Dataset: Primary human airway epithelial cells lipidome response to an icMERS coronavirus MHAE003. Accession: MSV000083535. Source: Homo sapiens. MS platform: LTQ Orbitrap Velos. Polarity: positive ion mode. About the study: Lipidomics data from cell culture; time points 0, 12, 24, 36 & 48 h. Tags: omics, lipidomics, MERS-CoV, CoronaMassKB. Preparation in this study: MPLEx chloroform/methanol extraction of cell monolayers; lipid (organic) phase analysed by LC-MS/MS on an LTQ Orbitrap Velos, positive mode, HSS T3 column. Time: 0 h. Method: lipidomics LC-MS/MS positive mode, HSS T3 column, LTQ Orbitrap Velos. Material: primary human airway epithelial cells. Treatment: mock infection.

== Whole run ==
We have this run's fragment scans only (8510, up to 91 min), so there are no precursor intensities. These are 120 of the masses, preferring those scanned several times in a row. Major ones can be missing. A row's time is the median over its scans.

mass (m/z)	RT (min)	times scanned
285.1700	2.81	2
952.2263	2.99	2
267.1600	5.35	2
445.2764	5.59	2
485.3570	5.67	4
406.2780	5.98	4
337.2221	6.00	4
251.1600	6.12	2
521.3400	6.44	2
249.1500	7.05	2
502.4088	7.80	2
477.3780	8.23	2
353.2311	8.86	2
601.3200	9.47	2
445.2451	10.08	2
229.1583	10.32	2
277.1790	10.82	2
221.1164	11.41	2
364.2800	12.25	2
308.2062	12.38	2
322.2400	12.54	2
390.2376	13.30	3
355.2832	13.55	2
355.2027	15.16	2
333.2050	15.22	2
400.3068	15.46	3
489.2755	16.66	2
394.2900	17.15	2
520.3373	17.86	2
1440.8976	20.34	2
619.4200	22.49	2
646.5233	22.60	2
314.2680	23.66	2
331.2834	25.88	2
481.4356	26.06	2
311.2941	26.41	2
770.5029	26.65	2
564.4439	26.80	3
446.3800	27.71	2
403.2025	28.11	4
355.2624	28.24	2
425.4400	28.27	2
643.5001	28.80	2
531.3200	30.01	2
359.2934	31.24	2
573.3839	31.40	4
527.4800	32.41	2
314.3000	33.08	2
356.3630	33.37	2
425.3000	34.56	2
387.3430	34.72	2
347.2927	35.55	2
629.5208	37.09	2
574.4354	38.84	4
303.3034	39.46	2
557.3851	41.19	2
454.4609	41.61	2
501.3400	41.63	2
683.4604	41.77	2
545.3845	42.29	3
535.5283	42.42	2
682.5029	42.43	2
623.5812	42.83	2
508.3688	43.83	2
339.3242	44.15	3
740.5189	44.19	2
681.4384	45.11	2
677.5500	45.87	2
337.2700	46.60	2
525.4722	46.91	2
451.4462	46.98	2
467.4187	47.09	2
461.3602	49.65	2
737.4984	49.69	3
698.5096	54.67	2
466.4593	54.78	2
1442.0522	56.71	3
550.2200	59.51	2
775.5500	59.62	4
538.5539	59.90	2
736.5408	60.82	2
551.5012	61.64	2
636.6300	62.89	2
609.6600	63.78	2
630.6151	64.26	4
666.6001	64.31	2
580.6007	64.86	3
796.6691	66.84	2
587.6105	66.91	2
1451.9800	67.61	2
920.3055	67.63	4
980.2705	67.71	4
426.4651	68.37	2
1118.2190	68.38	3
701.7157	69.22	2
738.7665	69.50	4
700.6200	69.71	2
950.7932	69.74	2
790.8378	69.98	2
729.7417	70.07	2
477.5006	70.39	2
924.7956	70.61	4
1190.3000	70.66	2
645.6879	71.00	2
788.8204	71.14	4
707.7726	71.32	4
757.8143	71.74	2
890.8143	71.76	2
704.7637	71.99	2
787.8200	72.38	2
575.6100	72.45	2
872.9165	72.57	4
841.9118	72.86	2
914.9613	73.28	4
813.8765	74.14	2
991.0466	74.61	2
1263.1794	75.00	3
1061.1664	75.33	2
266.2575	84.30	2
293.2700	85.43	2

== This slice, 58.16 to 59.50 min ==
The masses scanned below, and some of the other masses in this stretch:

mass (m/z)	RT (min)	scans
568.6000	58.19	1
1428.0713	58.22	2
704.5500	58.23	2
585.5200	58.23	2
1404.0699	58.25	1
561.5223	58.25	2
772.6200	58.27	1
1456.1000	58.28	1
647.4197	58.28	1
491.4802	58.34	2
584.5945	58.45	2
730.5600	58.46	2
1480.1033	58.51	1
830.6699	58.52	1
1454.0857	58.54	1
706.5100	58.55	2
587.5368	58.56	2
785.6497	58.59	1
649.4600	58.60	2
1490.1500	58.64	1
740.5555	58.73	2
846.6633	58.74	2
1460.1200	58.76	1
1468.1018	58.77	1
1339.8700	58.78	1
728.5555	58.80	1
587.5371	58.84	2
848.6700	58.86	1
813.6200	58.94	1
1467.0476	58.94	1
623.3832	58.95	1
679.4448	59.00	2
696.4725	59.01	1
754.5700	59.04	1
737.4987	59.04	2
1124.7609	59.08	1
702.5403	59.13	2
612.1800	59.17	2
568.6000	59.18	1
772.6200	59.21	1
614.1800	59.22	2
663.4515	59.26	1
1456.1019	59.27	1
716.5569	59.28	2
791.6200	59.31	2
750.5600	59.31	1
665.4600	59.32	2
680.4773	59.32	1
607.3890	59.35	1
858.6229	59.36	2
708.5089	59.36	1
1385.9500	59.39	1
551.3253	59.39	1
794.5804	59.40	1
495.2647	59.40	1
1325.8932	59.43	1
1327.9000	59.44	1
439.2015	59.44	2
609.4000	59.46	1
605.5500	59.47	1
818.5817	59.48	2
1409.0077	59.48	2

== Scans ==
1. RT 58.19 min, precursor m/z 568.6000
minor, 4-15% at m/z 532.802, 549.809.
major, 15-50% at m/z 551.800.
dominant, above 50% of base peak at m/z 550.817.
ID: Likely inorganic or metal-containing ion.

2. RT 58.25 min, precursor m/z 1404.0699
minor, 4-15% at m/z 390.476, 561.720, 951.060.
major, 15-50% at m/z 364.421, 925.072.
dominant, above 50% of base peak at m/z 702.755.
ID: Composition C78H153N2O14P2+; not identified further. Another ion of the same compound would help confirm this. Much of the strong signal is not assigned to this ion.

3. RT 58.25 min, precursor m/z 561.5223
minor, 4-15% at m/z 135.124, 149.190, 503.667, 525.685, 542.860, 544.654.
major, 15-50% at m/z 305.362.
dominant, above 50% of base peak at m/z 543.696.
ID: Ion formula probably C37H69O3+. A better scan would help confirm this. Much of the strong signal is not assigned to this ion.

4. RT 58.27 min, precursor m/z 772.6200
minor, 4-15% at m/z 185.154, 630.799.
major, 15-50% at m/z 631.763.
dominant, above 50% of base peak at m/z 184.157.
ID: Ion formula probably C44H87NO7P+. Much of the strong signal is not assigned to this ion.

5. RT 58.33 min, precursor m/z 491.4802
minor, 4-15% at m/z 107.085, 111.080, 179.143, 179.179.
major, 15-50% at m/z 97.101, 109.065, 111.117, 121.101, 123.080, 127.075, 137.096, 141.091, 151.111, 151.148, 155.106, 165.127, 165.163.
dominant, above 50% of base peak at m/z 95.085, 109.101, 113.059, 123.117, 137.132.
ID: Ion formula probably C33H63O2+.
Assigned peaks: 95.085 = C7H11+ | 97.101 = C7H13+ | 107.085 = C8H11+ | 109.065 = C7H9O+ | 109.101 = C8H13+ | 111.080 = C7H11O+ | 111.117 = C8H15+ | 113.059 = C6H9O2+ | 121.101 = C9H13+ | 123.080 = C8H11O+ | 123.117 = C9H15+ | 127.075 = C7H11O2+ | 137.096 = C9H13O+ | 137.132 = C10H17+ | 141.091 = C8H13O2+ | 151.111 = C10H15O+ | 151.148 = C11H19+ | 155.106 = C9H15O2+ | 165.127 = C11H17O+ | 165.163 = C12H21+ | 179.143 = C12H19O+ | 179.179 = C13H23+

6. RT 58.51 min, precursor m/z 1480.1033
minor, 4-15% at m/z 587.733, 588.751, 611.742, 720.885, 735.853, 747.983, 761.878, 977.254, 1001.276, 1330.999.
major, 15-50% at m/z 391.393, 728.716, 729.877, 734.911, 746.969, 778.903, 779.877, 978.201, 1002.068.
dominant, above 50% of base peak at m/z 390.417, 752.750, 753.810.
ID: Ion formula probably C84H157N2O14P2+. Another ion of the same compound would help confirm this. Much of the strong signal is not assigned to this ion.

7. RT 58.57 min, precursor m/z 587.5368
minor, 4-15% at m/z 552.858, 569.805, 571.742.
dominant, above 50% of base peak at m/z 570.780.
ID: Ion formula probably C39H71O3+. A better scan would help confirm this. Much of the strong signal is not assigned to this ion.

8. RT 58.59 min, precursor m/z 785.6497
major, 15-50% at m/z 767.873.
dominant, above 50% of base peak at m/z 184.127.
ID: Ion formula probably C45H90N2O6P+.

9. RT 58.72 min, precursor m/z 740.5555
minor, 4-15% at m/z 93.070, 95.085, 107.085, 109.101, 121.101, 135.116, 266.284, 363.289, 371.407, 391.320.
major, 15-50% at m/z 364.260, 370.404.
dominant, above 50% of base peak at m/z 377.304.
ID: Composition C42H79NO7P+; not identified further. Likely class: Glycerophospholipids.
Assigned peaks: 93.070 = C7H9+ | 95.085 = C7H11+ | 107.085 = C8H11+ | 109.101 = C8H13+ | 121.101 = C9H13+ | 135.116 = C10H15+ | 266.284 = C18H36N+ | 363.289 = C23H39O3+ | 370.404 = C24H52NO+ | 377.304 = C24H41O3+ | 391.320 = C25H43O3+

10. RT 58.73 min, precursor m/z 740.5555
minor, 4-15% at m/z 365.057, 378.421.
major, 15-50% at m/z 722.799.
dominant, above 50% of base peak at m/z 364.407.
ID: Ion formula probably C42H79NO7P+.

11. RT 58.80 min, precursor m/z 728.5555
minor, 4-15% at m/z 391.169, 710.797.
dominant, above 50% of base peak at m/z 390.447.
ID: Ion formula probably C41H79NO7P+. Much of the strong signal is not assigned to this ion.

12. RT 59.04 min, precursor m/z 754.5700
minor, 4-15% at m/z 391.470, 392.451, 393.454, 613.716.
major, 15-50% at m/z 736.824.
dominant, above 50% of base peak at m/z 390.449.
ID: Composition C43H81NO7P+; not identified further. A better scan would help confirm this. Much of the strong signal is not assigned to this ion.

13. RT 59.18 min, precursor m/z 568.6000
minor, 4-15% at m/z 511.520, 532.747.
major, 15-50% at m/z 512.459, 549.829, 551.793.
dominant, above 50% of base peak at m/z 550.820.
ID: Likely inorganic or metal-containing ion. A better scan would help confirm this.

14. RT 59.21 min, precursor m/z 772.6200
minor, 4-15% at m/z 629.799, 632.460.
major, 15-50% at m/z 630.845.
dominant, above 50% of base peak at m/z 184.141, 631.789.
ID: Ion formula probably C44H87NO7P+. Much of the strong signal is not assigned to this ion.

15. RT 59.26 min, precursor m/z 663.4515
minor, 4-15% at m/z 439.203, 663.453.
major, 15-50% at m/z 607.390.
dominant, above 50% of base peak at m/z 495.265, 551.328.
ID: [M+H]+ of C42H63O4P, probably Tris(2,4-di-tert-butylphenyl)phosphate, CC(C)(C)c1ccc(OP(=O)(Oc2ccc(C(C)(C)C)cc2C(C)(C)C)Oc2ccc(C(C)(C)C)cc2C(C)(C)C)c(C(C)(C)C)c1. Likely class: Organic phosphoric acids and derivatives.
Candidates for C42H63O4P [M+H]+, with the chance of each: 0.80 Tris(2,4-di-tert-butylphenyl)phosphate, CC(C)(C)c1ccc(OP(=O)(Oc2ccc(C(C)(C)C)cc2C(C)(C)C)Oc2ccc(C(C)(C)C)cc2C(C)(C)C)c(C(C)(C)C)c1 | 0.04 tris(3,5-ditert-butylphenyl) phosphate, CC(C)(C)c1cc(OP(=O)(Oc2cc(C(C)(C)C)cc(C(C)(C)C)c2)Oc2cc(C(C)(C)C)cc(C(C)(C)C)c2)cc(C(C)(C)C)c1 | 0.16 none of these
Assigned peaks: 439.203 = C26H32O4P+ | 495.265 = C30H40O4P+ (loss of C12H24) | 551.328 = C34H48O4P+ (loss of C8H16) | 607.390 = C38H56O4P+ (loss of C4H8) | 663.453 = C42H64O4P+ precursor

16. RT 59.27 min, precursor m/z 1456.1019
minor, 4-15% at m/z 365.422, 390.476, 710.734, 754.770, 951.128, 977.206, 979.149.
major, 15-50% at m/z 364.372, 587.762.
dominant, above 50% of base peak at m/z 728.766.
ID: Ion formula probably C82H157N2O14P2+. Another ion of the same compound would help confirm this. Much of the strong signal is not assigned to this ion.

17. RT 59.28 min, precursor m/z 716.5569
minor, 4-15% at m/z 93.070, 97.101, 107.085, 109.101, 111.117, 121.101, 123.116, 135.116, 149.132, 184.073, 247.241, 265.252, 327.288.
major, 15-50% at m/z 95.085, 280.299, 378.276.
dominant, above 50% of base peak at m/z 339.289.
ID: Ion C40H79NO7P+, likely [M+H]+ of C40H78NO7P; structure open. Likely class: Glycerophospholipids.
Assigned peaks: 93.070 = C7H9+ | 95.085 = C7H11+ | 97.101 = C7H13+ | 107.085 = C8H11+ | 109.101 = C8H13+ | 111.117 = C8H15+ | 121.101 = C9H13+ | 123.116 = C9H15+ | 135.116 = C10H15+ | 149.132 = C11H17+ | 184.073 = C5H15NO4P+ | 247.241 = C18H31+ | 265.252 = C18H33O+ | 280.299 = C19H38N+ | 327.288 = C20H39O3+ | 339.289 = C21H39O3+

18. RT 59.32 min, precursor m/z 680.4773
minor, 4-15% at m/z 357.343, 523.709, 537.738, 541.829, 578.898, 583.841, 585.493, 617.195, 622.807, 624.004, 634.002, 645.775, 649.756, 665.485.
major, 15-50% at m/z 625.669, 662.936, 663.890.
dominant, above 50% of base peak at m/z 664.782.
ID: Ion formula probably C42H67NO4P+. Another ion of the same compound would help confirm this. Much of the strong signal is not assigned to this ion.

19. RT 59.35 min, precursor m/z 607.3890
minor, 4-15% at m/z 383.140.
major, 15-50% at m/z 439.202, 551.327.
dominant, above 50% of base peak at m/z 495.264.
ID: Ion C38H56O4P+, likely [M+H]+ of C38H55O4P; structure open. Likely class: Organic phosphoric acids and derivatives.
Candidates for C38H55O4P [M+H]+, with the chance of each: 0.16 CC(C)(C)c1ccc(OP(=O)(Oc2ccc(C(C)(C)C)cc2C(C)(C)C)Oc2ccc(C(C)(C)C)cc2C(C)(C)C)cc1 (in silico) | 0.04 (2-tert-butylphenyl) bis(2,4-ditert-butylphenyl) phosphate, CC(C)(C)c1ccc(OP(=O)(Oc2ccccc2C(C)(C)C)Oc2ccc(C(C)(C)C)cc2C(C)(C)C)c(C(C)(C)C)c1 | 0.80 none of these
Assigned peaks: 383.140 = C22H24O4P+ | 439.202 = C26H32O4P+ (loss of C12H24) | 495.264 = C30H40O4P+ (loss of C8H16) | 551.327 = C34H48O4P+ (loss of C4H8)

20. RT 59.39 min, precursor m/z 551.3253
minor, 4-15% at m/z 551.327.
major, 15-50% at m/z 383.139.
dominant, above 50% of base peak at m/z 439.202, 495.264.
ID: Ion C34H48O4P+, likely [M+H]+ of C34H47O4P; structure open.
Candidates for C34H47O4P [M+H]+, with the chance of each: 0.28 bis(2,4-ditert-butylphenyl) phenyl phosphate, CC(C)(C)c1ccc(OP(=O)(Oc2ccccc2)Oc2ccc(C(C)(C)C)cc2C(C)(C)C)c(C(C)(C)C)c1 | 0.03 CC(C)(C)c1ccc(OP(=O)(Oc2ccc(C(C)(C)C)cc2)Oc2ccc(C(C)(C)C)cc2C(C)(C)C)cc1 (in silico) | 0.69 none of these
Assigned peaks: 383.139 = C22H24O4P+ (loss of C12H24) | 439.202 = C26H32O4P+ (loss of C8H16) | 495.264 = C30H40O4P+ (loss of C4H8) | 551.327 = C34H48O4P+ precursor

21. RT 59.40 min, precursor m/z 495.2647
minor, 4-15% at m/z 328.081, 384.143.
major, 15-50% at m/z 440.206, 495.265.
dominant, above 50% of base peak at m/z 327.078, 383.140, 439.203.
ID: Composition C30H40O4P+; not identified further. Likely class: Organic phosphoric acids and derivatives.
Assigned peaks: 327.078 = C18H16O4P+ (loss of C12H24) | 383.140 = C22H24O4P+ (loss of C8H16) | 439.203 = C26H32O4P+ (loss of C4H8) | 495.265 = C30H40O4P+ precursor

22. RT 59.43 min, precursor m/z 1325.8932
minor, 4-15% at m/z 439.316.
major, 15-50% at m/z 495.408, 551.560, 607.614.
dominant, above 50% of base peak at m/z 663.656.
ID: Ion formula probably C84H127O8P2+. Another ion of the same compound would help confirm this. Much of the strong signal is not assigned to this ion.

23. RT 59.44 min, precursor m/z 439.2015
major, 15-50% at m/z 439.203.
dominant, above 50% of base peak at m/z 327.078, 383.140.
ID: Ion C26H32O4P+, likely [M+H]+ of C26H31O4P; structure open.
Assigned peaks: 327.078 = C18H16O4P+ (loss of C8H16) | 383.140 = C22H24O4P+ (loss of C4H8) | 439.203 = C26H32O4P+ precursor

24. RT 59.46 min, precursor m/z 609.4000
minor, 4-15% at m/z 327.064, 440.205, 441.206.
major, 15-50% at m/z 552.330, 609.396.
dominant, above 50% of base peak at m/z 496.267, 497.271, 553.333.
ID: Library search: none. Formula candidates: C34H57O9+ 0.14.

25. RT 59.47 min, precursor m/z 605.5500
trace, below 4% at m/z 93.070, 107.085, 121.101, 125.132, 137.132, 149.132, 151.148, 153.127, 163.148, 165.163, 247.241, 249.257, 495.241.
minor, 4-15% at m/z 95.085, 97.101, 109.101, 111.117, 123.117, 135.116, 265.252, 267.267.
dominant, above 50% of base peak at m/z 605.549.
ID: Ion C39H73O4+, likely [M+H-H2O]+ of C39H74O5; structure open.
Assigned peaks: 93.070 = C7H9+ | 95.085 = C7H11+ | 97.101 = C7H13+ | 107.085 = C8H11+ | 109.101 = C8H13+ | 111.117 = C8H15+ | 121.101 = C9H13+ | 123.117 = C9H15+ | 125.132 = C9H17+ | 135.116 = C10H15+ | 137.132 = C10H17+ | 149.132 = C11H17+ | 151.148 = C11H19+ | 153.127 = C10H17O+ | 163.148 = C12H19+ | 165.163 = C12H21+ | 247.241 = C18H31+ | 249.257 = C18H33+ | 265.252 = C18H33O+ | 267.267 = C18H35O+ | 605.549 = C39H73O4+ precursor

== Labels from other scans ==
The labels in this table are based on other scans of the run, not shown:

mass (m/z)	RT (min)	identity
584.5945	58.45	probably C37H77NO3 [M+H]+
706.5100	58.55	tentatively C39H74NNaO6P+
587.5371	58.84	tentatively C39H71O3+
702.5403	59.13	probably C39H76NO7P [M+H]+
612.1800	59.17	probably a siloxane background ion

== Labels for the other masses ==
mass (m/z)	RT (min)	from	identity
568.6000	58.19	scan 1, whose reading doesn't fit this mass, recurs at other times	unlabelled (perhaps background, or a peak's tail)
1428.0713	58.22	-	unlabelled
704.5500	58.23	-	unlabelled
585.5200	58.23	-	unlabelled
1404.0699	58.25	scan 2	probably C78H153N2O14P2+ (the spectrum may be mixed)
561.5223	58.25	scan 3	tentatively C37H69O3+ (the spectrum may be mixed)
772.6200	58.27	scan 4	tentatively C44H87NO7P+ (the spectrum may be mixed)
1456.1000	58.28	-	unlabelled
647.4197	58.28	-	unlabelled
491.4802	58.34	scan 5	tentatively C33H63O2+
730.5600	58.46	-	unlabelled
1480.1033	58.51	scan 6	tentatively C84H157N2O14P2+ (the spectrum may be mixed)
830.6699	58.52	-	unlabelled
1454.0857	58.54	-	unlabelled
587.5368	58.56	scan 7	tentatively C39H71O3+ (the spectrum may be mixed)
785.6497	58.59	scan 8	tentatively C45H90N2O6P+
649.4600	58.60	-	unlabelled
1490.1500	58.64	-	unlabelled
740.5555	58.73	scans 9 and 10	C42H79NO7P+
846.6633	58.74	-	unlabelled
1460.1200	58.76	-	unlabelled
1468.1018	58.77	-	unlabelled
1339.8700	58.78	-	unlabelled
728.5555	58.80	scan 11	tentatively C41H79NO7P+ (the spectrum may be mixed)
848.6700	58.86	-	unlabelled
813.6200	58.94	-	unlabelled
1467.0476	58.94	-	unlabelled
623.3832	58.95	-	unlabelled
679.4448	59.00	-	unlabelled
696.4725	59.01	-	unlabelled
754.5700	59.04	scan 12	probably C43H81NO7P+ (the spectrum may be mixed)
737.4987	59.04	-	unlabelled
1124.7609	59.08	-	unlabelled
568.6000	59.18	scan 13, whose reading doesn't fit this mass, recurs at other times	unlabelled (perhaps background, or a peak's tail)
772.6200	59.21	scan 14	tentatively C44H87NO7P+ (the spectrum may be mixed)
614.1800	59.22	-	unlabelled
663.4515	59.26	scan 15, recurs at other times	likely Tris(2,4-di-tert-butylphenyl)phosphate, C42H63O4P [M+H]+, usually a lab contaminant (perhaps background, or a peak's tail)
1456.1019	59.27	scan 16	tentatively C82H157N2O14P2+ (the spectrum may be mixed)
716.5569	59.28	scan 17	probably C40H78NO7P [M+H]+
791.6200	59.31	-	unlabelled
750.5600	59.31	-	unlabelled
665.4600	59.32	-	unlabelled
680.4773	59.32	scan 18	tentatively C42H67NO4P+ (the spectrum may be mixed)
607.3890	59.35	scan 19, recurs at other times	probably C38H55O4P [M+H]+ (perhaps background, or a peak's tail)
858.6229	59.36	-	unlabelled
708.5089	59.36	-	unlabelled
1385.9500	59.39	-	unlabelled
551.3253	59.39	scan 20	probably C34H47O4P [M+H]+
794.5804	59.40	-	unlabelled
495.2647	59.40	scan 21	C30H40O4P+
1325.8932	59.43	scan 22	tentatively C84H127O8P2+ (the spectrum may be mixed)
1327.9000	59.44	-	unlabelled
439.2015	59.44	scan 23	probably C26H31O4P [M+H]+
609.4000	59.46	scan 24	unlabelled
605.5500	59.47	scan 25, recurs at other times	probably C39H74O5 [M+H-H2O]+ (perhaps background, or a peak's tail)
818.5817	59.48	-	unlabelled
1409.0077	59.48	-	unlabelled